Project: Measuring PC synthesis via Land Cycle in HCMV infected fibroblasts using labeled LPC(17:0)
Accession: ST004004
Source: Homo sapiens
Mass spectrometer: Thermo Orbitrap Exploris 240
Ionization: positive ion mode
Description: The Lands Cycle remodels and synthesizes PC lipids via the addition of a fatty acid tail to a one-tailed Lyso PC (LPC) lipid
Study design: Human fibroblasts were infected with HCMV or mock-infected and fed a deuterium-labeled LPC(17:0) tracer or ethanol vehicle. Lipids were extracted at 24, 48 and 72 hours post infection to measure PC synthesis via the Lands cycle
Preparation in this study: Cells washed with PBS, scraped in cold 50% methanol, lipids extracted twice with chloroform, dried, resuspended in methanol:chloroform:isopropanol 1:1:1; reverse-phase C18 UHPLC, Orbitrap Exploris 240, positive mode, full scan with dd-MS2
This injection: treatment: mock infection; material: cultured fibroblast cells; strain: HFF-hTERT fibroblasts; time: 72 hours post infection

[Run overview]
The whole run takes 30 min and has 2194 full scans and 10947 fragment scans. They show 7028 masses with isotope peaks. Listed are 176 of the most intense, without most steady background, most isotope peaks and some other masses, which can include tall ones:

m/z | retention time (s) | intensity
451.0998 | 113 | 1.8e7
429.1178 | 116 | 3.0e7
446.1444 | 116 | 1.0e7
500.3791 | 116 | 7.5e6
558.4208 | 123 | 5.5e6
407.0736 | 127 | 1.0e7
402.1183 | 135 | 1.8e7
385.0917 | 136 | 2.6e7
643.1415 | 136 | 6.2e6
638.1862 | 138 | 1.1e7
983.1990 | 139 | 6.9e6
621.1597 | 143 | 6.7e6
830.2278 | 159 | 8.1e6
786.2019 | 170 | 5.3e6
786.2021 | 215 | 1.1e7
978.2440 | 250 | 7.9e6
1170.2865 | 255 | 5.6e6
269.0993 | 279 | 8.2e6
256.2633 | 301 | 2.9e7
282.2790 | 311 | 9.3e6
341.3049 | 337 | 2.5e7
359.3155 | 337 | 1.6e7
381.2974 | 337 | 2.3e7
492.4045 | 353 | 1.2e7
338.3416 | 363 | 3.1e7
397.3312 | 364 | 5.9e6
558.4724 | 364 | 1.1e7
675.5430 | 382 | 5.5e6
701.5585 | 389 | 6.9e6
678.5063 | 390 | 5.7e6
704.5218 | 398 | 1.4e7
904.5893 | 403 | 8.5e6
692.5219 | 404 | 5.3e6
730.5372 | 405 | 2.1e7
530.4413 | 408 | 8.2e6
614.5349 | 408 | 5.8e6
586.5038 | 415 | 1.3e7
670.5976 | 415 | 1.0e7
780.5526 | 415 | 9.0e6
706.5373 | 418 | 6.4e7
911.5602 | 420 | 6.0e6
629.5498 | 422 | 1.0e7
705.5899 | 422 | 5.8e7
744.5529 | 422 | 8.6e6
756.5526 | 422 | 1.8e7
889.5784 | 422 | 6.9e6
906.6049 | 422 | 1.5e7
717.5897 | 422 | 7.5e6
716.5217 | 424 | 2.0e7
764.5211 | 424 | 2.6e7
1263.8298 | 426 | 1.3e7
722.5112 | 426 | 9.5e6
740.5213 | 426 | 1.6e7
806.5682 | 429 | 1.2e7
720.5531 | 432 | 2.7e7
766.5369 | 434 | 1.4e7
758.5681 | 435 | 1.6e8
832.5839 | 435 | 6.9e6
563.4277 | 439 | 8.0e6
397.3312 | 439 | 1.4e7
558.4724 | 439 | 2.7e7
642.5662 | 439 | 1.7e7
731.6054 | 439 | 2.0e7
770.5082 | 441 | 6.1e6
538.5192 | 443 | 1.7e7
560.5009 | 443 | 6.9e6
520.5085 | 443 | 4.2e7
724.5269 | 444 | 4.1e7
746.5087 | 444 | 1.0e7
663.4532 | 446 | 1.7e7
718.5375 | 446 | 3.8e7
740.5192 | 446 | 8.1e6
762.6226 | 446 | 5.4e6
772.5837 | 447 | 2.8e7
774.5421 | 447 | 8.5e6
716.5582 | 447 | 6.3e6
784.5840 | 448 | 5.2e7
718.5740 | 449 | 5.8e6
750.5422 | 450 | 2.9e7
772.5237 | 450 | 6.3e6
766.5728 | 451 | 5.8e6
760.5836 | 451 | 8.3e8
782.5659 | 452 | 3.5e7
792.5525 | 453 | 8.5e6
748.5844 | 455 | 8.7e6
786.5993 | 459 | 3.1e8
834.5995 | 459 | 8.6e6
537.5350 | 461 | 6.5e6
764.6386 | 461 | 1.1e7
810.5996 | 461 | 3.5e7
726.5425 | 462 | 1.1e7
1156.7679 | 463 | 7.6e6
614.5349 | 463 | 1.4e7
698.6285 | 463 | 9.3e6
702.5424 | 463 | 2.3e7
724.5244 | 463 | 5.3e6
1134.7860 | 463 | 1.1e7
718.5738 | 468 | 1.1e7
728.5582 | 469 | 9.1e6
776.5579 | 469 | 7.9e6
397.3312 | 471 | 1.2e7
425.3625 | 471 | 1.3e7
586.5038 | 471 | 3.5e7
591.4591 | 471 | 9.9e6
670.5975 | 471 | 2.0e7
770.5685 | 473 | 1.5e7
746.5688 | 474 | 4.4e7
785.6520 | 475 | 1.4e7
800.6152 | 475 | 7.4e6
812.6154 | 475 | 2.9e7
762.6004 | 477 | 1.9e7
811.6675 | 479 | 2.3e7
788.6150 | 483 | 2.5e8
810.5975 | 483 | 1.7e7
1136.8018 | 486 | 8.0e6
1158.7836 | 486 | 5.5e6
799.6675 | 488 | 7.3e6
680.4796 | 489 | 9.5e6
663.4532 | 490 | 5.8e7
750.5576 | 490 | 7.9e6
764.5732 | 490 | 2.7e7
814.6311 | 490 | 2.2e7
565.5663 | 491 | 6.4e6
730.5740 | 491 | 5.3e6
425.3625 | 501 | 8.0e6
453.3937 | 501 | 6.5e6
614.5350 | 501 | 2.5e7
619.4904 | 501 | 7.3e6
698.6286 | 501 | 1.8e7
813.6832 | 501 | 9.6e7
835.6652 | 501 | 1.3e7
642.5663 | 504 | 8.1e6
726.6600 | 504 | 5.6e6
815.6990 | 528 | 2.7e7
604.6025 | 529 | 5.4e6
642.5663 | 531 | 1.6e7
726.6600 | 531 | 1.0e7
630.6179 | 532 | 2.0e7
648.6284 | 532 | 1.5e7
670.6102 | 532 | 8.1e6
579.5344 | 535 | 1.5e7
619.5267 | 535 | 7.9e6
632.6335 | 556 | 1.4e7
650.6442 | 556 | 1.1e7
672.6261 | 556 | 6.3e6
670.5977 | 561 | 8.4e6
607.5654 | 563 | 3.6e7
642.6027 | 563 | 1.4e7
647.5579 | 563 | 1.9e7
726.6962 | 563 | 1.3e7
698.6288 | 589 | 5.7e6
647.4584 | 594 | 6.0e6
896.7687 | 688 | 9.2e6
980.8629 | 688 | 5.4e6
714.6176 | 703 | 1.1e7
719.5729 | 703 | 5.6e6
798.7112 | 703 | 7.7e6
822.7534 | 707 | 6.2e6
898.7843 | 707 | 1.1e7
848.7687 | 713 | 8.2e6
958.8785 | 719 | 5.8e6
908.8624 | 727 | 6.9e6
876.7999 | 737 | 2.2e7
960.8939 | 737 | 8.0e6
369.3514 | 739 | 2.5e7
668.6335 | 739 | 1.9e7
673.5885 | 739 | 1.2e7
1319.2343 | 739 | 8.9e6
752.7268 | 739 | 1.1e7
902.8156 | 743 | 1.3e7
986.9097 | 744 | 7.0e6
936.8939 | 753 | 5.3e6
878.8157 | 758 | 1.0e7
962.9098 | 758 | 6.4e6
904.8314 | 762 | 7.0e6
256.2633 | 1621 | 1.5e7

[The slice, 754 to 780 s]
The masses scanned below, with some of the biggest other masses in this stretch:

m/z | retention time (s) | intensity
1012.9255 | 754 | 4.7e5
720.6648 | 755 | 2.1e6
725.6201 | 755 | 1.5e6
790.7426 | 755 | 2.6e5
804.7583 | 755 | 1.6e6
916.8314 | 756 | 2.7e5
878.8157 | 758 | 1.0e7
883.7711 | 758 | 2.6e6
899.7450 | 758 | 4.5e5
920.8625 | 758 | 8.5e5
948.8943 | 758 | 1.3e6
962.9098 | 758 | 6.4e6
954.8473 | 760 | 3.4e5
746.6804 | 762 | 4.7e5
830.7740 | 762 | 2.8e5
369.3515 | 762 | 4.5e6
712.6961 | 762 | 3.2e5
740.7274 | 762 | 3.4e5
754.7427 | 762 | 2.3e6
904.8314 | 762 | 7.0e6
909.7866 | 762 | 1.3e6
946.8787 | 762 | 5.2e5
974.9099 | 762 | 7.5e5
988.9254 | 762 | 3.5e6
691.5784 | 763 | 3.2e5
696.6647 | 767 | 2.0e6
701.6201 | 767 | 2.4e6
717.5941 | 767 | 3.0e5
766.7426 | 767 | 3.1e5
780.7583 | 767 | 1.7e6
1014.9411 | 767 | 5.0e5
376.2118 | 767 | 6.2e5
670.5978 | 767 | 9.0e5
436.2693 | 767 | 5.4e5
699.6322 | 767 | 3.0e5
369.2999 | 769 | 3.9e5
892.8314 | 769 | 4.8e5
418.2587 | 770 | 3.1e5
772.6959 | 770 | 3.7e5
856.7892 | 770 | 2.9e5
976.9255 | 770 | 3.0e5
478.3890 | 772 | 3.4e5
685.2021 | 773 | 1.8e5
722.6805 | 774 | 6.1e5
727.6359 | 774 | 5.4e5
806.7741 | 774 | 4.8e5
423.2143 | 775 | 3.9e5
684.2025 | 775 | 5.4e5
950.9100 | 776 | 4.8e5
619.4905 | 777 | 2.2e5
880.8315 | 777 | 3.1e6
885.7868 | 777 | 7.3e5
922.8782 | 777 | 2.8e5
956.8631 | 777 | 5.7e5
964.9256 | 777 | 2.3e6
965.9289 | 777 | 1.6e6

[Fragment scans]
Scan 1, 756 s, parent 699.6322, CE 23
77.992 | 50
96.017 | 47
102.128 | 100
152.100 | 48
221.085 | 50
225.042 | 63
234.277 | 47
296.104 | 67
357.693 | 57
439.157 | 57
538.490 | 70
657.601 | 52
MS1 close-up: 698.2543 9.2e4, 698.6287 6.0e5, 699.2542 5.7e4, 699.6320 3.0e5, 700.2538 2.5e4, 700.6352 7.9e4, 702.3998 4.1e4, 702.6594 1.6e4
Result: Ion formula C42H84NO6+; adduct and structure open. The selected precursor is its M+1 isotope peak.

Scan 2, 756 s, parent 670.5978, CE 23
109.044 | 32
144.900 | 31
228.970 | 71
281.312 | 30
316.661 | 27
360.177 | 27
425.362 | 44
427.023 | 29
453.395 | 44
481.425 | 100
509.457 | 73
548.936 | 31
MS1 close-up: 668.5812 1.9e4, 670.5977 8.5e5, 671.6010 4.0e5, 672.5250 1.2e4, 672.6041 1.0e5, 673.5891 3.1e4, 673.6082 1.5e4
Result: C40H80NO6+; most likely C40H76O6 as [M+NH4]+. No structure assigned.

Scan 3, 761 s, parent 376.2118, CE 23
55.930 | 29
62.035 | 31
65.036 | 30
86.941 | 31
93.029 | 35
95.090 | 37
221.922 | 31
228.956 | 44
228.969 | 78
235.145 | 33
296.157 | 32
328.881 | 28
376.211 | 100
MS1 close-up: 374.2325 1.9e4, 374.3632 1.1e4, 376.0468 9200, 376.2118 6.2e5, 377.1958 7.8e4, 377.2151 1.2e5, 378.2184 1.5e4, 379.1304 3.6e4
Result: Best ion formula, uncertain: C21H30NO5+. This scan alone may not settle the call. Some main peaks are unassigned, so the spectrum may be mixed.

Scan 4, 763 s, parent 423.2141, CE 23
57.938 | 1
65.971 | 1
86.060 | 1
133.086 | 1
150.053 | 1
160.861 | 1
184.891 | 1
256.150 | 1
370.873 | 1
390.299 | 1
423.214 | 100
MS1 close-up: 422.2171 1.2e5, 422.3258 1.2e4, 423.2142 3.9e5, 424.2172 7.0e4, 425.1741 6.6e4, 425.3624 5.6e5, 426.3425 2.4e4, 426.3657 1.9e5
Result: Best ion formula, uncertain: C24H32NaO5+. This ion alone may not settle the call.

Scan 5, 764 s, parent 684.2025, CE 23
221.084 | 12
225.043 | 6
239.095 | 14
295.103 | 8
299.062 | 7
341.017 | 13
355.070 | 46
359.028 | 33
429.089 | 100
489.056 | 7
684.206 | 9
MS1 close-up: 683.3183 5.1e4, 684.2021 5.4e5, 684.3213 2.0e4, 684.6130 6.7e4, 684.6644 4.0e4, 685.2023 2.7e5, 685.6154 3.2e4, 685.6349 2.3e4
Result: Reads as siloxane background ion.

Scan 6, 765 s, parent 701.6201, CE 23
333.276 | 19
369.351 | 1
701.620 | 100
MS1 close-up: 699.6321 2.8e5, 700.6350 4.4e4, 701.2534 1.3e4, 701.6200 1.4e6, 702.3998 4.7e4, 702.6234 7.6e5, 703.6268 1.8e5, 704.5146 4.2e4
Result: Tentatively the lipid CE 20:1 (C47H82O2, [M+Na]+).
Fragment ions: 701.620 C47H82NaO2+ precursor; 369.351 C27H45+; 333.276 C20H38NaO2+

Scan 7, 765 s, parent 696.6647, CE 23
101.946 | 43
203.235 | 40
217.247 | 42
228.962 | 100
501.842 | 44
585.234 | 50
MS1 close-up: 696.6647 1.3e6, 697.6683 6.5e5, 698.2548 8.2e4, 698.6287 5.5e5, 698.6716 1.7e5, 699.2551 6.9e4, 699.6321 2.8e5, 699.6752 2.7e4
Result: Appears at about the same time as scan 6, and the two masses fit one molecule, C47H82O2, as [M+Na]+ there and [M+NH4]+ here. That would make the ion C47H86NO2+.

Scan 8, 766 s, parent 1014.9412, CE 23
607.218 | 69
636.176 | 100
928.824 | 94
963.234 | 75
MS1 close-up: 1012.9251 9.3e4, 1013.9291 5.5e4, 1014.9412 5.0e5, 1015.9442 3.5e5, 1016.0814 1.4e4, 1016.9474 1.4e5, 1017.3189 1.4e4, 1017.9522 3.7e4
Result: Best ion formula, uncertain: C65H124NO6+. Some main peaks are unassigned, so the spectrum may be mixed.

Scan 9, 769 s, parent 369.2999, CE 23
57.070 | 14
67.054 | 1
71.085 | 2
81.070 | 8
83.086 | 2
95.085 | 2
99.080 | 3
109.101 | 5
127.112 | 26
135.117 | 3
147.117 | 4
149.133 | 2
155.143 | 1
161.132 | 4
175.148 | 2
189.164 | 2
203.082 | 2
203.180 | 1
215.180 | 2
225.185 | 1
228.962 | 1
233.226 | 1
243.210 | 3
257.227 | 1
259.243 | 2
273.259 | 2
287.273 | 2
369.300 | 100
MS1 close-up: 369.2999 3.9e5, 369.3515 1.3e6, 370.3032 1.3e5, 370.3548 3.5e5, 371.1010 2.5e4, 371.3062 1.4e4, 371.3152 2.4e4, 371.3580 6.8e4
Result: Best ion formula, uncertain: C22H41O4+. The spectrum may be mixed.
Fragment ions: 369.300 C22H41O4+ precursor; 287.273 C21H35+; 273.259 C20H33+; 259.243 C19H31+; 257.227 C19H29+; 233.226 C17H29+; 225.185 C14H25O2+; 189.164 C14H21+; 175.148 C13H19+; 161.132 C12H17+; 155.143 C10H19O+; 149.133 C11H17+; 147.117 C11H15+; 135.117 C10H15+; 127.112 C8H15O+; 109.101 C8H13+; 99.080 C6H11O+; 95.085 C7H11+; 83.086 C6H11+; 81.070 C6H9+; 71.085 C5H11+; 67.054 C5H7+; 57.070 C4H9+

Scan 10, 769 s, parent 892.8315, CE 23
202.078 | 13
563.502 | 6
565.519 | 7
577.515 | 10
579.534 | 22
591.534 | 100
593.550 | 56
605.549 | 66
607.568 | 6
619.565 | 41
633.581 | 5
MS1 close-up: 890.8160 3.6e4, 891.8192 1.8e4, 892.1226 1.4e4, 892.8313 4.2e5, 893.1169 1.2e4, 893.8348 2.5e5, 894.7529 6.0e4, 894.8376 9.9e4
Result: Level 3: TG 53:1 | C56H106O6 | [M+NH4]+. Sum composition; the individual chains are not resolved.
Fragment ions: 633.581 C41H77O4+; 619.565 C40H75O4+; 607.568 C39H75O4+; 605.549 C39H73O4+; 593.550 C38H73O4+; 591.534 C38H71O4+; 579.534 C37H71O4+; 565.519 C36H69O4+; 563.502 C36H67O4+

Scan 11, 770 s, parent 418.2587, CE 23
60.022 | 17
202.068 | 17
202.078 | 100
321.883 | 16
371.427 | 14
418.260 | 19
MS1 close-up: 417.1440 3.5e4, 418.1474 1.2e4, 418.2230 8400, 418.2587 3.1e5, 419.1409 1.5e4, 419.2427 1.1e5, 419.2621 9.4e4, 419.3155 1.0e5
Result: Best ion formula, uncertain: C24H36NO5+. This scan alone may not settle the call.
Fragment ions: 418.260 C24H36NO5+ precursor; 202.078 C16H10+•
Ranked candidates for C24H35NO5 [M+H]+: Decoquinate, CCCCCCCCCCOc1cc2c(O)c(C(=O)OCC)cnc2cc1OCC, p=0.21; none of these, p=0.79

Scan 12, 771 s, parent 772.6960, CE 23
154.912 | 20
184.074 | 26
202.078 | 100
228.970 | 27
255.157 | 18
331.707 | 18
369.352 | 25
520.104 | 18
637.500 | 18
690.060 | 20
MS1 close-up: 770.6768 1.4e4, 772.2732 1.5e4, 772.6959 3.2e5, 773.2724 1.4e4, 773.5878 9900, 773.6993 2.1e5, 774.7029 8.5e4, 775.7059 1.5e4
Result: Tentatively the lipid CE 26:5 (C53H86O2, [M+NH4]+). Some main peaks are unassigned, so the spectrum may be mixed.

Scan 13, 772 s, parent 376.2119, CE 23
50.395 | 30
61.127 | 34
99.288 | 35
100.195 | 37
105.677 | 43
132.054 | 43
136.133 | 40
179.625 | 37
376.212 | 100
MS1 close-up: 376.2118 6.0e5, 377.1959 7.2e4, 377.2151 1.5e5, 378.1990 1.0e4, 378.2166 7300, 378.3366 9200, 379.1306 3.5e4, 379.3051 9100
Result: Best ion formula, uncertain: C21H30NO5+. This scan alone may not settle the call. Some main peaks are unassigned, so the spectrum may be mixed.

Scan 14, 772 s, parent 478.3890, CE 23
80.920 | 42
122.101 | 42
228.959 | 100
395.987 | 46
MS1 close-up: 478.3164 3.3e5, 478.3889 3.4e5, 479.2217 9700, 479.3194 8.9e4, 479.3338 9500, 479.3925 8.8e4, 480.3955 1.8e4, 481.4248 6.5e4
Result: Best ion formula, uncertain: C29H52NO4+. Some main peaks are unassigned, so the spectrum may be mixed.

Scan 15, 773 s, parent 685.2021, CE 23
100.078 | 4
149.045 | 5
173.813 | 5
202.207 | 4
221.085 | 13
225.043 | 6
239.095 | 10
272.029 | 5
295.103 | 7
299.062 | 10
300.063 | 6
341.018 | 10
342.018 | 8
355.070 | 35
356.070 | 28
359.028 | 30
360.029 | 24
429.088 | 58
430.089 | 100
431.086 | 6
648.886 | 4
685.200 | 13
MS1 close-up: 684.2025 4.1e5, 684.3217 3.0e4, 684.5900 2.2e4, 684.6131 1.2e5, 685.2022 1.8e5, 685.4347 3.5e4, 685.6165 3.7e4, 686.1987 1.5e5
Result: Reads as siloxane background ion. The spectrum may be mixed.

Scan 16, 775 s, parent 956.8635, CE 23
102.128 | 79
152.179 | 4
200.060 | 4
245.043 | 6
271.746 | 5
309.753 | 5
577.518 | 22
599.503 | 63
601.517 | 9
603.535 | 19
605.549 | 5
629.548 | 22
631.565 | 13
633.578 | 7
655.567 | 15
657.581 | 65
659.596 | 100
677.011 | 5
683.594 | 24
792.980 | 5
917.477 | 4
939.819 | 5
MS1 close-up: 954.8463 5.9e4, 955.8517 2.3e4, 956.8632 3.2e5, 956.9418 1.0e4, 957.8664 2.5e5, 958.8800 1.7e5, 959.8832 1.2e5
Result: Ion formula C61H114NO6+; adduct and structure open. Class: Glycerolipids.
Fragment ions: 659.596 C43H79O4+; 657.581 C43H77O4+; 655.567 C43H75O4+; 631.565 C41H75O4+; 605.549 C39H73O4+; 603.535 C39H71O4+; 601.517 C39H69O4+; 599.503 C39H67O4+; 577.518 C37H69O4+

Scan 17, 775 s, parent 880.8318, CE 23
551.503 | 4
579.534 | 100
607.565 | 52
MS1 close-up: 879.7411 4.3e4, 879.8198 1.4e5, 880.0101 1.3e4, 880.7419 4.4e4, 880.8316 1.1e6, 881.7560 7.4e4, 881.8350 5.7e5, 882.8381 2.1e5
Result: Lipid: TG 52:0 (C55H106O6, [M+NH4]+). Sum composition; the individual chains are not resolved.
Fragment ions: 607.565 C39H75O4+; 579.534 C37H71O4+; 551.503 C35H67O4+

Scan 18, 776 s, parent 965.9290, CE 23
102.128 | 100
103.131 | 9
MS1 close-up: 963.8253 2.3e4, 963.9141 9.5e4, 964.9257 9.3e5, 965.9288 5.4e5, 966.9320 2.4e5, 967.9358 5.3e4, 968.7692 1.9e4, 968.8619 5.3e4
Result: Best ion formula, uncertain: C61H122NO6+. The selected precursor is its M+1 isotope peak.

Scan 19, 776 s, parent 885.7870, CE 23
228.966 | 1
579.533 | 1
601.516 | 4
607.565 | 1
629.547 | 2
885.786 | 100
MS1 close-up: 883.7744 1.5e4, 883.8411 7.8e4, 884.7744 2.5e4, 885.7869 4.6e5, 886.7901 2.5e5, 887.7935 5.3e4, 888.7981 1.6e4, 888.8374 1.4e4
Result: Appears at about the same time as scan 17, and the two masses fit one molecule, C55H106O6, as [M+NH4]+ there and [M+Na]+ here. The ion is then C55H106NaO6+.
Fragment ions: 885.786 C55H106NaO6+ precursor; 629.547 C39H74NaO4+; 601.516 C37H70NaO4+

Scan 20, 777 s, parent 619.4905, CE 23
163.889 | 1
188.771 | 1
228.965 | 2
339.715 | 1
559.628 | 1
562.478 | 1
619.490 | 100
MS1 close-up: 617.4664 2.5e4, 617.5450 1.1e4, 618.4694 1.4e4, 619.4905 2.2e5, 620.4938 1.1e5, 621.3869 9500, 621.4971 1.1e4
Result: Ion formula C36H68NaO6+; adduct and structure open. This ion alone may not settle the call.

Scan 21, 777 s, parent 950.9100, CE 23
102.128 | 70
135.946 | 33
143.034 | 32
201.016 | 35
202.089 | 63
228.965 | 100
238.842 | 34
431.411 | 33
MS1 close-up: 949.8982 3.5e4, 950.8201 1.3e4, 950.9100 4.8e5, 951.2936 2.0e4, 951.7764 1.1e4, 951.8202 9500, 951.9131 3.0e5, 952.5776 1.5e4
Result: Best ion formula, uncertain: C60H120NO6+.

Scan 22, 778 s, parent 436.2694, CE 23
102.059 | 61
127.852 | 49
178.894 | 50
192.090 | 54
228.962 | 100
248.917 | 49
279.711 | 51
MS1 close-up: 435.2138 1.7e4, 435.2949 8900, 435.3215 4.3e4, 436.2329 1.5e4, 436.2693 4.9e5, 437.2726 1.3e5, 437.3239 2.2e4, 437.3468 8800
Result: Best ion formula, uncertain: C24H38NO6+. This scan alone may not settle the call. Some main peaks are unassigned, so the spectrum may be mixed.

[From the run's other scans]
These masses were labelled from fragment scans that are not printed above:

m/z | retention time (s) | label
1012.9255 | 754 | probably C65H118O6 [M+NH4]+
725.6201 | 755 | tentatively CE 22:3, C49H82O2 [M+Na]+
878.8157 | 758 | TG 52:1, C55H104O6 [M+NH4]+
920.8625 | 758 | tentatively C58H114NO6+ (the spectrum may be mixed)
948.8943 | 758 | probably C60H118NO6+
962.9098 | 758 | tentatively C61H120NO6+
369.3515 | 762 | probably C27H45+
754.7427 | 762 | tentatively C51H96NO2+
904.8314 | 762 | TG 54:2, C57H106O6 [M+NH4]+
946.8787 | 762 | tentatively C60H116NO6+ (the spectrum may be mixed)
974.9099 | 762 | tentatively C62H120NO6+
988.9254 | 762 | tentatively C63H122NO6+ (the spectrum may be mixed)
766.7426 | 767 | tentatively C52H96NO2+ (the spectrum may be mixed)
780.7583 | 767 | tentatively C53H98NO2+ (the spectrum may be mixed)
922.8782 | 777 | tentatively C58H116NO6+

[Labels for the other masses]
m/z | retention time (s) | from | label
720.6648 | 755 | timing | probably [M+NH4]+ of the molecule that gives 725.6201 (tentatively CE 22:3)
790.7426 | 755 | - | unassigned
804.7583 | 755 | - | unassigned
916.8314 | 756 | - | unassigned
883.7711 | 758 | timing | probably [M+Na]+ of the molecule that gives 878.8157 (TG 52:1)
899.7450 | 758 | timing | probably [M+K]+ of the molecule that gives 878.8157 (TG 52:1)
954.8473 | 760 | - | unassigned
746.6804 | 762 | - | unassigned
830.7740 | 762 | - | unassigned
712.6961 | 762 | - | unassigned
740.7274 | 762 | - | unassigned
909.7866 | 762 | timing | probably [M+Na]+ of the molecule that gives 904.8314 (TG 54:2)
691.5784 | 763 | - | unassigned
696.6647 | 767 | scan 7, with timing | probably [M+NH4]+ of the molecule that gives 701.6201 (tentatively CE 20:1)
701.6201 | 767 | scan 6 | tentatively CE 20:1, C47H82O2 [M+Na]+
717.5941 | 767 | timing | probably [M+K]+ of the molecule that gives 701.6201 (tentatively CE 20:1)
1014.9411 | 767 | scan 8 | tentatively C65H124NO6+ (the spectrum may be mixed)
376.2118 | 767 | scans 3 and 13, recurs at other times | tentatively C21H30NO5+ (the spectrum may be mixed) (perhaps background, or a peak's tail)
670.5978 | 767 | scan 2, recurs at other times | probably C40H76O6 [M+NH4]+ (perhaps background, or a peak's tail)
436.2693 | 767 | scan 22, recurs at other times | tentatively C24H38NO6+ (the spectrum may be mixed) (perhaps background, or a peak's tail)
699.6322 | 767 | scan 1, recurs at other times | perhaps an isotope peak of C42H84NO6+ (perhaps background, or a peak's tail)
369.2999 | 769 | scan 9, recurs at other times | tentatively C22H41O4+ (the spectrum may be mixed) (perhaps background, or a peak's tail)
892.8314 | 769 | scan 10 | TG 53:1, C56H106O6 [M+NH4]+
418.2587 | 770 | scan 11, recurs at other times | tentatively C24H36NO5+ (perhaps background, or a peak's tail)
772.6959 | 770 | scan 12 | tentatively CE 26:5, C53H86O2 [M+NH4]+ (the spectrum may be mixed)
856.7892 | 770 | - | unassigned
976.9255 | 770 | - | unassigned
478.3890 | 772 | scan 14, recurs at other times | tentatively C29H52NO4+ (the spectrum may be mixed) (perhaps background, or a peak's tail)
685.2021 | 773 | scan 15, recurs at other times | probably a siloxane background ion (perhaps background, or a peak's tail)
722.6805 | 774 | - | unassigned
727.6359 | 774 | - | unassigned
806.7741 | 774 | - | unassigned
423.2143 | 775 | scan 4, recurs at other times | tentatively C24H32NaO5+ (perhaps background, or a peak's tail)
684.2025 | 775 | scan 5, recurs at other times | probably a siloxane background ion (perhaps background, or a peak's tail)
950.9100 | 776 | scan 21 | tentatively C60H120NO6+
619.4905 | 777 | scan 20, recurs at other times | probably C36H68NaO6+ (perhaps background, or a peak's tail)
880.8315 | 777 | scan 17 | TG 52:0, C55H106O6 [M+NH4]+
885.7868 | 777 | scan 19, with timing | probably [M+Na]+ of the molecule that gives 880.8315 (TG 52:0)
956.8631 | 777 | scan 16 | C61H114NO6+
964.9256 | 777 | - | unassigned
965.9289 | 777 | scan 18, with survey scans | probably an isotope peak of 964.9256

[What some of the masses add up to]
- At 755 s, 2 masses probably come from one molecule, tentatively CE 22:3 (C49H82O2): 725.6201 [M+Na]+ and 720.6648 [M+NH4]+.
- At 758 s, 3 masses probably come from one molecule, TG 52:1 (C55H104O6): 878.8157 [M+NH4]+, 883.7711 [M+Na]+ and 899.7450 [M+K]+.
- At 762 s, 2 masses probably come from one molecule, TG 54:2 (C57H106O6): 904.8314 [M+NH4]+ and 909.7866 [M+Na]+.
- At 767 s, 3 masses probably come from one molecule, tentatively CE 20:1 (C47H82O2): 701.6201 [M+Na]+, 696.6647 [M+NH4]+ and 717.5941 [M+K]+.
- At 777 s, 2 masses probably come from one molecule, TG 52:0 (C55H106O6): 880.8315 [M+NH4]+ and 885.7868 [M+Na]+.